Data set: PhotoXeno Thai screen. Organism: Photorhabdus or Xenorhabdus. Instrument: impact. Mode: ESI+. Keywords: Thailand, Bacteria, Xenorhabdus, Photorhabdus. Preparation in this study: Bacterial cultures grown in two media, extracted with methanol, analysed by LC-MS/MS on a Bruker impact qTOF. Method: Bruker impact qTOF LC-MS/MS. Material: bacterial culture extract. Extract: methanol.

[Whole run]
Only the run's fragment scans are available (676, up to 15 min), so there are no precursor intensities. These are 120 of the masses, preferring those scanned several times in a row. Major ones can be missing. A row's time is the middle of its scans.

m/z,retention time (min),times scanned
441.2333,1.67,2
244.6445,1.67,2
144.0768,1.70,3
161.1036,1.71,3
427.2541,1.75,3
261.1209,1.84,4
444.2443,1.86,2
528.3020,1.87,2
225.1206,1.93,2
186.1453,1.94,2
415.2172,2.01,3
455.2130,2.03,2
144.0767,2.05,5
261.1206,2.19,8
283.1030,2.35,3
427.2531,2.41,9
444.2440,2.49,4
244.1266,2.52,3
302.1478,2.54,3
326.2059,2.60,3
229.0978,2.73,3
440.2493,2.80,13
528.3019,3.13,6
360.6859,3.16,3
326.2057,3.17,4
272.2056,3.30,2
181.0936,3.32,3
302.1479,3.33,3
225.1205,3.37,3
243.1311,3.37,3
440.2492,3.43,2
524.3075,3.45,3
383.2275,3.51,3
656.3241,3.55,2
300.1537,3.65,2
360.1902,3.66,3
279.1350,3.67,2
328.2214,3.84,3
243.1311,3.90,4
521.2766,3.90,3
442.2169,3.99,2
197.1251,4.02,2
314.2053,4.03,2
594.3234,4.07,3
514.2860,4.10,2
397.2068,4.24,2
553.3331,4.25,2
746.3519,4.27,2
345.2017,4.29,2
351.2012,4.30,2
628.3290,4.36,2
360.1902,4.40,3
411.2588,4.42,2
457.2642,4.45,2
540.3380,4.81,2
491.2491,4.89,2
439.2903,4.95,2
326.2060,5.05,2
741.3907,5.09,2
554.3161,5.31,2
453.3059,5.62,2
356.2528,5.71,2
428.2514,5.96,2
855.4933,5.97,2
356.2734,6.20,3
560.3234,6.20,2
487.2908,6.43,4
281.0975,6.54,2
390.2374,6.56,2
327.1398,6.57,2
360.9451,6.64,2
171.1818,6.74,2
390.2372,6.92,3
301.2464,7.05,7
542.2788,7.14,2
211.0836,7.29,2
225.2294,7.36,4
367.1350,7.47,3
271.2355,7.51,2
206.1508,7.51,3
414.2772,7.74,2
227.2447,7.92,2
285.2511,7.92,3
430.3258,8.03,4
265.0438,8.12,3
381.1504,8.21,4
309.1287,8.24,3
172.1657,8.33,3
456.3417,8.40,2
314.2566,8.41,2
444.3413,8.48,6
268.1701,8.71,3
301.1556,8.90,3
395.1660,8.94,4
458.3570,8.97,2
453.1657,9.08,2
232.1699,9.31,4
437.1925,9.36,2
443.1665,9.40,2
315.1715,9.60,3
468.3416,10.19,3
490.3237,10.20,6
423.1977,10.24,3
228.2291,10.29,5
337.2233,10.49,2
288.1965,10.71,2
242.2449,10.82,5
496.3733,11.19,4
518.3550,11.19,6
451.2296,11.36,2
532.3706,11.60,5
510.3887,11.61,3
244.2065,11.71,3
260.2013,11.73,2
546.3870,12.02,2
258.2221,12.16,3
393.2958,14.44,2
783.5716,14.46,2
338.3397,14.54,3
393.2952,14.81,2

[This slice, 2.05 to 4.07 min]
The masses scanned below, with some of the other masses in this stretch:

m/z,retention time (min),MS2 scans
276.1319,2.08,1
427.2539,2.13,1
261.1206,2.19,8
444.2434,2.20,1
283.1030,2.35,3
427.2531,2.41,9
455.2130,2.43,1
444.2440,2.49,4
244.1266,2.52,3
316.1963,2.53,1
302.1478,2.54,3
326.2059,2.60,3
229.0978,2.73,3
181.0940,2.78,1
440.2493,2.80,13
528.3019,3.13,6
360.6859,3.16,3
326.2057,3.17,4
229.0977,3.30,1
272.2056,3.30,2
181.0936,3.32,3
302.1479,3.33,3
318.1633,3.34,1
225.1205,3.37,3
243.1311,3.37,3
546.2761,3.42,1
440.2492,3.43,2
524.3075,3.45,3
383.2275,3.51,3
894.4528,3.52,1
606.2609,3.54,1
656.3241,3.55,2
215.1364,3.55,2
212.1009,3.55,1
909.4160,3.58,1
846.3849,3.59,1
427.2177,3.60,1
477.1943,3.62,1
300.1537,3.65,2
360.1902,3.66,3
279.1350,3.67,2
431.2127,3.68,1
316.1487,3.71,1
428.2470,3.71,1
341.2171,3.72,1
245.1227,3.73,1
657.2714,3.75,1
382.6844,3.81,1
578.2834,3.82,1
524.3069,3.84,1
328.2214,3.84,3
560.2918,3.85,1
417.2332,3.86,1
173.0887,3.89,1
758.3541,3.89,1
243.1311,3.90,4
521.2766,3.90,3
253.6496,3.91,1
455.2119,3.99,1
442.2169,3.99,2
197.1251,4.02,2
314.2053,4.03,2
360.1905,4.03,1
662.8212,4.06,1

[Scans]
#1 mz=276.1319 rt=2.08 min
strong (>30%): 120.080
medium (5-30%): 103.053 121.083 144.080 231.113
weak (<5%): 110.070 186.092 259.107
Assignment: Tentatively Cyclo(S-Phe-S-Gln), NC(=O)CCC1NC(=O)C(Cc2ccccc2)NC1=O or a related isomer (C14H17N3O3, [M+H]+). A better scan would help confirm this. (p = 0.60).
Peak assignments: 231.113 = C13H15N2O2+ (loss of CH3NO) | 186.092 = C12H12NO+ (loss of C2H6N2O2) | 144.080 = C10H10N+ | 110.070 = C5H8N3+ | 103.053 = C8H7+

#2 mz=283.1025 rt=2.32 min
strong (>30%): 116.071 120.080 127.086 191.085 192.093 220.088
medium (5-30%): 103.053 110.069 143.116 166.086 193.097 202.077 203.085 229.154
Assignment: Likely cyclo(tyrosyl-prolyl), O=C1NC(Cc2ccc(O)cc2)C(=O)N2CCCC12 or a close isomer (C14H16N2O3, [M+Na]+). (p = 0.80). Likely class: Carboxylic acids and derivatives. This ion alone may not settle the call.
Peak assignments: 166.086 = C9H12NO2+ | 127.086 = C6H11N2O+ | 116.071 = C5H10NO2+ | 103.053 = C8H7+

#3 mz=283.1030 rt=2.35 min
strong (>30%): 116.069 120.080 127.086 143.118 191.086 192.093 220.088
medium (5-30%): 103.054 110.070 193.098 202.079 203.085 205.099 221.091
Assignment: Composition C14H16N2NaO3+; not identified further. This ion alone may not settle the call.

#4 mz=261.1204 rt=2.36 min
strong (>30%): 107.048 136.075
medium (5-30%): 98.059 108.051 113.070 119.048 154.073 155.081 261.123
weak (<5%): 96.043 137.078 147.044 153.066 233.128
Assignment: Likely cyclo(tyrosyl-prolyl), O=C1NC(Cc2ccc(O)cc2)C(=O)N2CCCC12 or a close isomer (C14H16N2O3, [M+H]+). (p = 0.87). Likely class: Carboxylic acids and derivatives.
Peak assignments: 261.123 = C14H17N2O3+ (precursor) | 155.081 = C7H11N2O2+ | 147.044 = C9H7O2+ | 136.075 = C8H10NO+ | 119.048 = C8H7O+ | 113.070 = C5H9N2O+ | 107.048 = C7H7O+ | 98.059 = C5H8NO+ | 96.043 = C5H6NO+

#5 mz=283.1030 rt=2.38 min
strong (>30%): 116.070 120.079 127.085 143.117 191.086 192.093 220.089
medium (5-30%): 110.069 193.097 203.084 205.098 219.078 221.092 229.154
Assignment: Composition C14H16N2NaO3+; not identified further. This ion alone may not settle the call.

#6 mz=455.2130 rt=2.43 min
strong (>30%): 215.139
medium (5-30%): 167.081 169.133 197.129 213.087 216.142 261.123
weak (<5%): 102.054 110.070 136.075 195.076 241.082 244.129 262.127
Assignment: Ion C20H31N4O8+, likely [M+H]+ of C20H30N4O8; structure open. (p = 0.87).
Candidates for C20H30N4O8 [M+H]+, with the chance of each: CC(C)C(NC(=O)C1CCCN1C(=O)C(CCC(=O)O)NC(=O)C1CCC(=O)N1)C(=O)O (in silico), p=0.13 | none of these, p=0.87
Peak assignments: 215.139 = C10H19N2O3+ | 197.129 = C10H17N2O2+ | 195.076 = C9H11N2O3+ | 169.133 = C9H17N2O+ | 167.081 = C8H11N2O2+ | 136.075 = C8H10NO+

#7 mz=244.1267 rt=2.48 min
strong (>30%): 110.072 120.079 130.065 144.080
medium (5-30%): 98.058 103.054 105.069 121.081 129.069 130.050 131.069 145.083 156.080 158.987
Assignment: Ranked ion formulas (unconfirmed): C10H18N3O4+ 0.24. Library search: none.

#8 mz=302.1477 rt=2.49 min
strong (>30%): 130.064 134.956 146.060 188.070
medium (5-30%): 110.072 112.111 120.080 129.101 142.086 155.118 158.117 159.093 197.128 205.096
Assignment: Ion formula probably C16H20N3O3+. A better scan would help confirm this. (p = 0.71).
Candidates for C16H19N3O3 [M+H]+, with the chance of each: prolyltryptophan, O=C(O)C(Cc1c[nH]c2ccccc12)NC(=O)C1CCCN1, p=0.24 | none of these, p=0.76
Peak assignments: 205.096 = C11H13N2O2+ (loss of C5H7NO) | 197.128 = C10H17N2O2+ | 188.070 = C11H10NO2+ | 158.117 = C8H16NO2+ | 155.118 = C8H15N2O+ | 146.060 = C9H8NO+ | 142.086 = C7H12NO2+ | 130.064 = C9H8N+ | 129.101 = C6H13N2O+ | 112.111 = C7H14N+

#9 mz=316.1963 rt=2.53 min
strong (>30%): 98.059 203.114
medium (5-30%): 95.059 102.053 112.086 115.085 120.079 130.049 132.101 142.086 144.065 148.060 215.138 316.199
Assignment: Ion C13H26N5O4+, likely [M+H]+ of C13H25N5O4; structure open. (p = 0.79).
Peak assignments: 316.199 = C13H26N5O4+ (precursor) | 215.138 = C10H19N2O3+ | 203.114 = C7H15N4O3+ | 144.065 = C6H10NO3+ | 142.086 = C7H12NO2+ | 132.101 = C6H14NO2+ | 130.049 = C5H8NO3+ | 115.085 = C5H11N2O+ | 112.086 = C5H10N3+ | 98.059 = C5H8NO+ | 95.059 = C5H7N2+

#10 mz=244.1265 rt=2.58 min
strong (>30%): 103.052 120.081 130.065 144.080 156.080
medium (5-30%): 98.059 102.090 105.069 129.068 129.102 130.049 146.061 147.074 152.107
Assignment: Low-mass fragments fit 147.074 C5H11N2O3+. Formula: undetermined. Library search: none.

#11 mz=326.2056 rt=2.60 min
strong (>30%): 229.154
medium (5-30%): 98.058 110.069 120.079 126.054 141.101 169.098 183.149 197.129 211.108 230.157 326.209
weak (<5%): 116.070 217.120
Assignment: Tentatively Pro-Pro-Ile, CCC(C)C(NC(=O)C1CCCN1C(=O)C1CCCN1)C(=O)O or a related isomer (C16H27N3O4, [M+H]+). (p = 0.50). Likely class: Polypeptides.
Peak assignments: 326.209 = C16H28N3O4+ (precursor) | 229.154 = C11H21N2O3+ (loss of C5H7NO) | 211.108 = C10H15N2O3+ | 197.129 = C10H17N2O2+ | 183.149 = C10H19N2O+ | 169.098 = C8H13N2O2+ | 141.101 = C7H13N2O+ | 126.054 = C6H8NO2+ | 110.069 = C5H8N3+ | 98.058 = C5H8NO+

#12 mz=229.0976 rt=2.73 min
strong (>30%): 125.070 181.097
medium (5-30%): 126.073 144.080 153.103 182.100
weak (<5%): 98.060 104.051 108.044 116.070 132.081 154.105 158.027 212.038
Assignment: Tentatively cyclo(methionylpropyl), CSCCC1NC(=O)C2CCCN2C1=O or a related isomer (C10H16N2O2S, [M+H]+). (p = 0.56).
Peak assignments: 181.097 = C9H13N2O2+ (loss of CH4S) | 153.103 = C8H13N2O+ (loss of C2H4OS) | 144.080 = C10H10N+ | 125.070 = C6H9N2O+

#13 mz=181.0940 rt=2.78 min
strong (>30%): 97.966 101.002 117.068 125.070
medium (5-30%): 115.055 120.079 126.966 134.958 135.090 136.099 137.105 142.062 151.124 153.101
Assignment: Ion formula probably C9H13N2O2+. A better scan would help confirm this. Much of the strong signal is not assigned to this ion.

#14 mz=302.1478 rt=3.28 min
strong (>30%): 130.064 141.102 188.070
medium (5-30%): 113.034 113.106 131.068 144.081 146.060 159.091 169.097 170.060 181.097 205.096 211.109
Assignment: Ion C16H20N3O3+, likely [M+H]+ of C16H19N3O3; structure open. (p = 0.77).
Candidates for C16H19N3O3 [M+H]+, with the chance of each: prolyltryptophan, O=C(O)C(Cc1c[nH]c2ccccc12)NC(=O)C1CCCN1, p=0.26 | none of these, p=0.74
Peak assignments: 211.109 = C15H15O+ (loss of CH5N3O2) | 205.096 = C11H13N2O2+ (loss of C5H7NO) | 188.070 = C11H10NO2+ | 181.097 = C9H13N2O2+ | 170.060 = C11H8NO+ | 169.097 = C8H13N2O2+ | 159.091 = C10H11N2+ | 146.060 = C9H8NO+ | 144.081 = C10H10N+ | 141.102 = C7H13N2O+ | 130.064 = C9H8N+ | 113.106 = C6H13N2+ | 113.034 = C4H5N2O2+

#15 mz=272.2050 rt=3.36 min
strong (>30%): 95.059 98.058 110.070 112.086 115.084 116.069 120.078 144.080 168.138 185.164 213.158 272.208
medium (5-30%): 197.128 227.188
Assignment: Low-mass fragments fit 115.084 C5H11N2O+. Ranked ion formulas (unconfirmed): C12H26N5O2+ 0.11. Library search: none.

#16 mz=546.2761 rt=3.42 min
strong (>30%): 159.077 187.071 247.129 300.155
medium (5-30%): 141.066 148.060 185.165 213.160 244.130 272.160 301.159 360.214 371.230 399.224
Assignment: Ion C23H40N5O10+, likely [M+H]+ of C23H39N5O10; structure open. (p = 0.98).
Peak assignments: 213.160 = C11H21N2O2+ | 187.071 = C7H11N2O4+ | 185.165 = C10H21N2O+ | 159.077 = C6H11N2O3+ | 141.066 = C6H9N2O2+

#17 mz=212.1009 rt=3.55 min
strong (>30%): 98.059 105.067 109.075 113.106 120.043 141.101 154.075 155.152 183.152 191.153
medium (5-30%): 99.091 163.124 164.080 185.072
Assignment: Low-mass fragments fit 113.106 C6H13N2+, 99.091 C5H11N2+. Formula: undetermined. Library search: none.

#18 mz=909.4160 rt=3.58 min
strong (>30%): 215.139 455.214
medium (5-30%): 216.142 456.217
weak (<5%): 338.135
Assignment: Composition C40H61N8O16+; not identified further. (p = 0.97).
Peak assignments: 215.139 = C10H19N2O3+

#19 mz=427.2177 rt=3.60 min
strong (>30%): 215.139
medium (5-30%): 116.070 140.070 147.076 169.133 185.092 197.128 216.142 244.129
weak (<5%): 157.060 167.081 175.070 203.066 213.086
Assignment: Composition C19H31N4O7+; not identified further. (p = 0.90).
Candidates for C19H32N4O8 [M+H-H2O]+, with the chance of each: CC(C)C(NC(=O)C1CCCN1C(=O)C(NC(=O)C(N)CCC(=O)O)C(C)O)C(=O)O (in silico), p=0.17 | none of these, p=0.83
Peak assignments: 215.139 = C10H19N2O3+ | 203.066 = C7H11N2O5+ | 197.128 = C10H17N2O2+ | 185.092 = C8H13N2O3+ | 169.133 = C9H17N2O+ | 147.076 = C5H11N2O3+ | 140.070 = C7H10NO2+ | 116.070 = C5H10NO2+

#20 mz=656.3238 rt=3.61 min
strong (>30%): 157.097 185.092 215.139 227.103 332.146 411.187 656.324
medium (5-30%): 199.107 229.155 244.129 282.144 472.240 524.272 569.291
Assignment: Ion C28H46N7O11+, likely [M+H]+ of C28H45N7O11; structure open. (p = 0.92). Likely class: Polypeptides.
Candidates for C28H45N7O11 [M+H]+, with the chance of each: CCC(C)C(NC(=O)C(CCC(=O)O)NC(=O)C1CCCN1C(=O)C1CCCN1C(=O)C(N)CO)C(=O)NC(CC(N)=O)C(=O)O, p=0.28 | none of these, p=0.72
Peak assignments: 656.324 = C28H46N7O11+ (precursor) | 569.291 = C25H41N6O9+ (loss of C3H5NO2) | 215.139 = C10H19N2O3+ | 199.107 = C9H15N2O3+ | 185.092 = C8H13N2O3+ | 157.097 = C7H13N2O2+

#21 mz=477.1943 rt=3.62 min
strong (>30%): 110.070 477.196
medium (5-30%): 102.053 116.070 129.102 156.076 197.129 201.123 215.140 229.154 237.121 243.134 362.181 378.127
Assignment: Ion C20H30N4NaO8+, likely [M+Na]+ of C20H30N4O8; structure open. This ion alone may not settle the call. (p = 0.82).
Peak assignments: 477.196 = C20H30N4NaO8+ (precursor) | 129.102 = C6H13N2O+ | 116.070 = C5H10NO2+ | 102.053 = C4H8NO2+

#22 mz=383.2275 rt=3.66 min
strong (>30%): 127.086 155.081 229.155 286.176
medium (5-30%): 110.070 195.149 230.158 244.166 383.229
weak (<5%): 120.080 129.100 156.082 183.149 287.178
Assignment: Ion C18H31N4O5+, likely [M+H]+ of C18H30N4O5; structure open. (p = 0.97).
Candidates for C18H30N4O5 [M+H]+, with the chance of each: CCC(C)C(NC(=O)C1CCCN1C(=O)CNC(=O)C1CCCN1)C(=O)O (in silico), p=0.09 | CC(C)CC(NC(=O)C1CCCN1C(=O)CNC(=O)C1CCCN1)C(=O)O (in silico), p=0.05 | none of these, p=0.86
Peak assignments: 383.229 = C18H31N4O5+ (precursor) | 286.176 = C13H24N3O4+ (loss of C5H7NO) | 195.149 = C11H19N2O+ | 183.149 = C10H19N2O+ | 155.081 = C7H11N2O2+ | 129.100 = C6H13N2O+ | 127.086 = C6H11N2O+ | 110.070 = C5H8N3+

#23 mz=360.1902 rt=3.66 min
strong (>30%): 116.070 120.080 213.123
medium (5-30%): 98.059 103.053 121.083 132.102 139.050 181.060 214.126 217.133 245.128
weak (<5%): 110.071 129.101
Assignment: Likely Phe-Pro-Pro, NC(Cc1ccccc1)C(=O)N1CCCC1C(=O)N1CCCC1C(=O)O or a close isomer (C19H25N3O4, [M+H]+). (p = 0.74).
Peak assignments: 245.128 = C14H17N2O2+ | 217.133 = C13H17N2O+ | 213.123 = C10H17N2O3+ | 181.060 = C8H9N2O3+ | 139.050 = C6H7N2O2+ | 132.102 = C6H14NO2+ | 129.101 = C6H13N2O+ | 116.070 = C5H10NO2+ | 110.071 = C5H8N3+ | 103.053 = C8H7+ | 98.059 = C5H8NO+

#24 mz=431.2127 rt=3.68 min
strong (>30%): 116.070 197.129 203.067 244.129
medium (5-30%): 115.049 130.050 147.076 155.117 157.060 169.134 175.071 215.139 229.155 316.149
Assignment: Ion C18H31N4O8+, likely [M+H]+ of C18H30N4O8; structure open. (p = 0.95).
Peak assignments: 316.149 = C13H22N3O6+ | 215.139 = C10H19N2O3+ | 203.067 = C7H11N2O5+ | 197.129 = C10H17N2O2+ | 175.071 = C6H11N2O4+ | 169.134 = C9H17N2O+ | 157.060 = C6H9N2O3+ | 155.117 = C8H15N2O+ | 147.076 = C5H11N2O3+ | 130.050 = C5H8NO3+ | 116.070 = C5H10NO2+ | 115.049 = C4H7N2O2+

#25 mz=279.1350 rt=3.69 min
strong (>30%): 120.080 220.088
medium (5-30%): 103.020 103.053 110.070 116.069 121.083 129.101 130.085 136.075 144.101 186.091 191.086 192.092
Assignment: Low-mass fragments fit 116.069 C5H10NO2+. Ranked ion formulas (unconfirmed): C11H23N2O4S+ 0.45. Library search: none.

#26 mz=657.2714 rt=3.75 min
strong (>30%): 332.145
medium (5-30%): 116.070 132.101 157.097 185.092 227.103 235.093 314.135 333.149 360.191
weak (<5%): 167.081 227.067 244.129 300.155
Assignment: Ion C27H41N6O13+, likely [M+H]+ of C27H40N6O13; structure open. (p = 0.94). Likely class: Peptidomimetics.
Candidates for C27H40N6O13 [M+H]+, with the chance of each: CC(C)C(NC(=O)C(CC(=O)O)NC(=O)C1CCC(=O)N1)C(=O)N1CCCC1C(=O)NC(CO)C(=O)NC(CCC(=O)O)C(=O)O (in silico), p=0.22 | none of these, p=0.78
Peak assignments: 185.092 = C8H13N2O3+ | 157.097 = C7H13N2O2+ | 132.101 = C6H14NO2+ | 116.070 = C5H10NO2+

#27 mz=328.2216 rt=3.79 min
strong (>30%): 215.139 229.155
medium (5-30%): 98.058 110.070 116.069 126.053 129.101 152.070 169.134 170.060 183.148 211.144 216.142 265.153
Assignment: Ion C16H30N3O4+, likely [M+H]+ of C16H29N3O4; structure open. (p = 0.92).
Candidates for C16H29N3O4 [M+H]+, with the chance of each: Ile-Pro-Val, CCC(C)C(N)C(=O)N1CCCC1C(=O)NC(C(=O)O)C(C)C, p=0.28 | Leu-Pro-Val, CC(C)CC(N)C(=O)N1CCCC1C(=O)NC(C(=O)O)C(C)C, p=0.14 | Diprotin B, CC(C)CC(NC(=O)C1CCCN1C(=O)C(N)C(C)C)C(=O)O, p=0.08 | CCC(C)C(NC(=O)C1CCCN1C(=O)C(N)C(C)C)C(=O)O, p=0.06 | none of these, p=0.44
Peak assignments: 265.153 = C14H21N2O3+ | 229.155 = C11H21N2O3+ (loss of C5H9NO) | 215.139 = C10H19N2O3+ | 211.144 = C11H19N2O2+ | 183.148 = C10H19N2O+ | 170.060 = C11H8NO+ | 169.134 = C9H17N2O+ | 152.070 = C8H10NO2+ | 129.101 = C6H13N2O+ | 126.053 = C6H8NO2+ | 116.069 = C5H10NO2+ | 110.070 = C5H8N3+ | 98.058 = C5H8NO+

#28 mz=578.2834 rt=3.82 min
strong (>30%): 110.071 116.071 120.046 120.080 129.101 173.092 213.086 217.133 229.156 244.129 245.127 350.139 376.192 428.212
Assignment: Low-mass fragments fit 116.071 C5H10NO2+. Formula: undetermined. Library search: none.

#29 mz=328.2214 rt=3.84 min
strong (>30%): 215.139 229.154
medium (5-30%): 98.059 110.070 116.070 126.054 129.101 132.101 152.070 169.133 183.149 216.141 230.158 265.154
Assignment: Ion C16H30N3O4+, likely [M+H]+ of C16H29N3O4; structure open. (p = 0.91).
Candidates for C16H29N3O4 [M+H]+, with the chance of each: Ile-Pro-Val, CCC(C)C(N)C(=O)N1CCCC1C(=O)NC(C(=O)O)C(C)C, p=0.28 | Leu-Pro-Val, CC(C)CC(N)C(=O)N1CCCC1C(=O)NC(C(=O)O)C(C)C, p=0.14 | Diprotin B, CC(C)CC(NC(=O)C1CCCN1C(=O)C(N)C(C)C)C(=O)O, p=0.08 | CCC(C)C(NC(=O)C1CCCN1C(=O)C(N)C(C)C)C(=O)O, p=0.06 | none of these, p=0.44
Peak assignments: 265.154 = C14H21N2O3+ | 229.154 = C11H21N2O3+ (loss of C5H9NO) | 215.139 = C10H19N2O3+ | 183.149 = C10H19N2O+ | 169.133 = C9H17N2O+ | 152.070 = C8H10NO2+ | 132.101 = C6H14NO2+ | 129.101 = C6H13N2O+ | 126.054 = C6H8NO2+ | 116.070 = C5H10NO2+ | 110.070 = C5H8N3+ | 98.059 = C5H8NO+

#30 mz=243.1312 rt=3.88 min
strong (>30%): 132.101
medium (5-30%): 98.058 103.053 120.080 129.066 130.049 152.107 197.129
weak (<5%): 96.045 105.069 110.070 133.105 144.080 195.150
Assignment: Ion C11H19N2O4+, likely [M+H]+ of C11H18N2O4; structure open. (p = 0.85).
Candidates for C11H18N2O4 [M+H]+, with the chance of each: Pyroglutamylleucine, CC(C)CC(NC(=O)C1CCC(=O)N1)C(=O)O, p=0.11 | CC(C)CC1NC(=O)C(CCC(=O)O)NC1=O, p=0.05 | none of these, p=0.84
Peak assignments: 197.129 = C10H17N2O2+ (loss of CH2O2) | 152.107 = C9H14NO+ (loss of C2H5NO3) | 144.080 = C10H10N+ | 132.101 = C6H14NO2+ | 130.049 = C5H8NO3+ | 129.066 = C5H9N2O2+ | 103.053 = C8H7+ | 98.058 = C5H8NO+

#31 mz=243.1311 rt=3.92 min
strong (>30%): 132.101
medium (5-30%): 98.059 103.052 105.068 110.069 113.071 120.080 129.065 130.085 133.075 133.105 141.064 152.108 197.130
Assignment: Ion C11H19N2O4+, likely [M+H]+ of C11H18N2O4; structure open. (p = 0.85).
Candidates for C11H18N2O4 [M+H]+, with the chance of each: Pyroglutamylleucine, CC(C)CC(NC(=O)C1CCC(=O)N1)C(=O)O, p=0.11 | CC(C)CC1NC(=O)C(CCC(=O)O)NC1=O, p=0.05 | none of these, p=0.84
Peak assignments: 141.064 = C6H9N2O2+ | 133.075 = C8H9N2+ | 132.101 = C6H14NO2+ | 130.085 = C6H12NO2+ | 129.065 = C5H9N2O2+ | 113.071 = C5H9N2O+ | 105.068 = C8H9+ | 103.052 = C8H7+ | 98.059 = C5H8NO+

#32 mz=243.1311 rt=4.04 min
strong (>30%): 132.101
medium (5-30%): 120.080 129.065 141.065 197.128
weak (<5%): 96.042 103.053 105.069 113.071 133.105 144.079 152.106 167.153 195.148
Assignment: Ion C11H19N2O4+, likely [M+H]+ of C11H18N2O4; structure open. (p = 0.84).
Candidates for C11H18N2O4 [M+H]+, with the chance of each: Pyroglutamylleucine, CC(C)CC(NC(=O)C1CCC(=O)N1)C(=O)O, p=0.11 | CC(C)CC1NC(=O)C(CCC(=O)O)NC1=O, p=0.05 | none of these, p=0.84
Peak assignments: 197.128 = C10H17N2O2+ (loss of CH2O2) | 152.106 = C9H14NO+ (loss of C2H5NO3) | 141.065 = C6H9N2O2+ | 132.101 = C6H14NO2+ | 129.065 = C5H9N2O2+

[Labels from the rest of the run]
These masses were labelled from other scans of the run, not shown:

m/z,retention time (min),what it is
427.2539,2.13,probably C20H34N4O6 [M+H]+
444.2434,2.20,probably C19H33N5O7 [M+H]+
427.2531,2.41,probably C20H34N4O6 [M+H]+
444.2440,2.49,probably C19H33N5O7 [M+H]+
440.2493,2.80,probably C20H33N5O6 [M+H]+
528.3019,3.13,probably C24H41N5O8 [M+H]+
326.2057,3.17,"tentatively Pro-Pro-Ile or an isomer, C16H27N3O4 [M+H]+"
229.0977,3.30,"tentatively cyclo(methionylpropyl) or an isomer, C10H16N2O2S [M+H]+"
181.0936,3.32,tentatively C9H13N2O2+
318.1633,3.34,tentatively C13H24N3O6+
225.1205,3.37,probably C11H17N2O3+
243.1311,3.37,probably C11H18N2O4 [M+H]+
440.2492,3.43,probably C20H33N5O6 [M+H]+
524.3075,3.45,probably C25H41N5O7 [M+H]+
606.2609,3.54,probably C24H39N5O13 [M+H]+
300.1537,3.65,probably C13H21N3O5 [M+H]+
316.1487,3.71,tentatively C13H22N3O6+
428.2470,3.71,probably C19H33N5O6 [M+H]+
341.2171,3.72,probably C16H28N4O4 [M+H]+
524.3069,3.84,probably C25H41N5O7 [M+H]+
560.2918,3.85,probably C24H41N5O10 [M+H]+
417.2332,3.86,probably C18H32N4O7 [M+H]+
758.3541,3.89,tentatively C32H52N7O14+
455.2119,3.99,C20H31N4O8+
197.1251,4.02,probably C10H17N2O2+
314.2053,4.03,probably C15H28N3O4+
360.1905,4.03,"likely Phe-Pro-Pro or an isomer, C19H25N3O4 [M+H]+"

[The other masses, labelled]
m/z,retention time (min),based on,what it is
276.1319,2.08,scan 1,"tentatively Cyclo(S-Phe-S-Gln) or an isomer, C14H17N3O3 [M+H]+"
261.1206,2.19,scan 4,"likely cyclo(tyrosyl-prolyl) or an isomer, C14H16N2O3 [M+H]+"
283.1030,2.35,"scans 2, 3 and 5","likely cyclo(tyrosyl-prolyl) or an isomer, C14H16N2O3 [M+Na]+"
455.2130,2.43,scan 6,probably C20H30N4O8 [M+H]+
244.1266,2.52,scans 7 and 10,unlabelled
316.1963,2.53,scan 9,probably C13H25N5O4 [M+H]+
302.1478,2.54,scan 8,tentatively C16H20N3O3+
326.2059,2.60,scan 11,"tentatively Pro-Pro-Ile or an isomer, C16H27N3O4 [M+H]+"
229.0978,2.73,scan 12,"tentatively cyclo(methionylpropyl) or an isomer, C10H16N2O2S [M+H]+"
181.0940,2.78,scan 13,tentatively C9H13N2O2+ (the spectrum may be mixed)
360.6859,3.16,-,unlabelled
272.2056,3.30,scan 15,unlabelled
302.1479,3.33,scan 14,probably C16H19N3O3 [M+H]+
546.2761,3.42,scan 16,probably C23H39N5O10 [M+H]+
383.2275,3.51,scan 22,probably C18H30N4O5 [M+H]+
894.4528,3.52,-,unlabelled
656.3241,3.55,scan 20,probably C28H45N7O11 [M+H]+
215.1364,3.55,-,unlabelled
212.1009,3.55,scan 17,unlabelled
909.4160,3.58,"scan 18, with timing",probably [2M+H]+ of the molecule that gives 477.1943 (C20H30N4O8)
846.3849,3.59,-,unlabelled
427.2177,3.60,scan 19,C19H31N4O7+
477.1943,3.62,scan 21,probably C20H30N4O8 [M+Na]+
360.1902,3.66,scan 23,"likely Phe-Pro-Pro or an isomer, C19H25N3O4 [M+H]+"
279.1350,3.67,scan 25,unlabelled
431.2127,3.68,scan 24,probably C18H30N4O8 [M+H]+
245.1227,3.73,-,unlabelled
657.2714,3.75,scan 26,probably C27H40N6O13 [M+H]+
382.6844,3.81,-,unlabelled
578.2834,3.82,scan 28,unlabelled
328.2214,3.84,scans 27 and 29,probably C16H29N3O4 [M+H]+
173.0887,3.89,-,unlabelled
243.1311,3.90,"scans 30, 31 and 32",probably C11H18N2O4 [M+H]+
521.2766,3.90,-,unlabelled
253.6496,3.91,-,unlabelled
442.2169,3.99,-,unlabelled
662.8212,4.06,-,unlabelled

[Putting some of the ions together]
- At 3.62 min, 2 masses probably come from one molecule, C20H30N4O8: 477.1943 [M+Na]+ and 909.4160 [2M+H]+.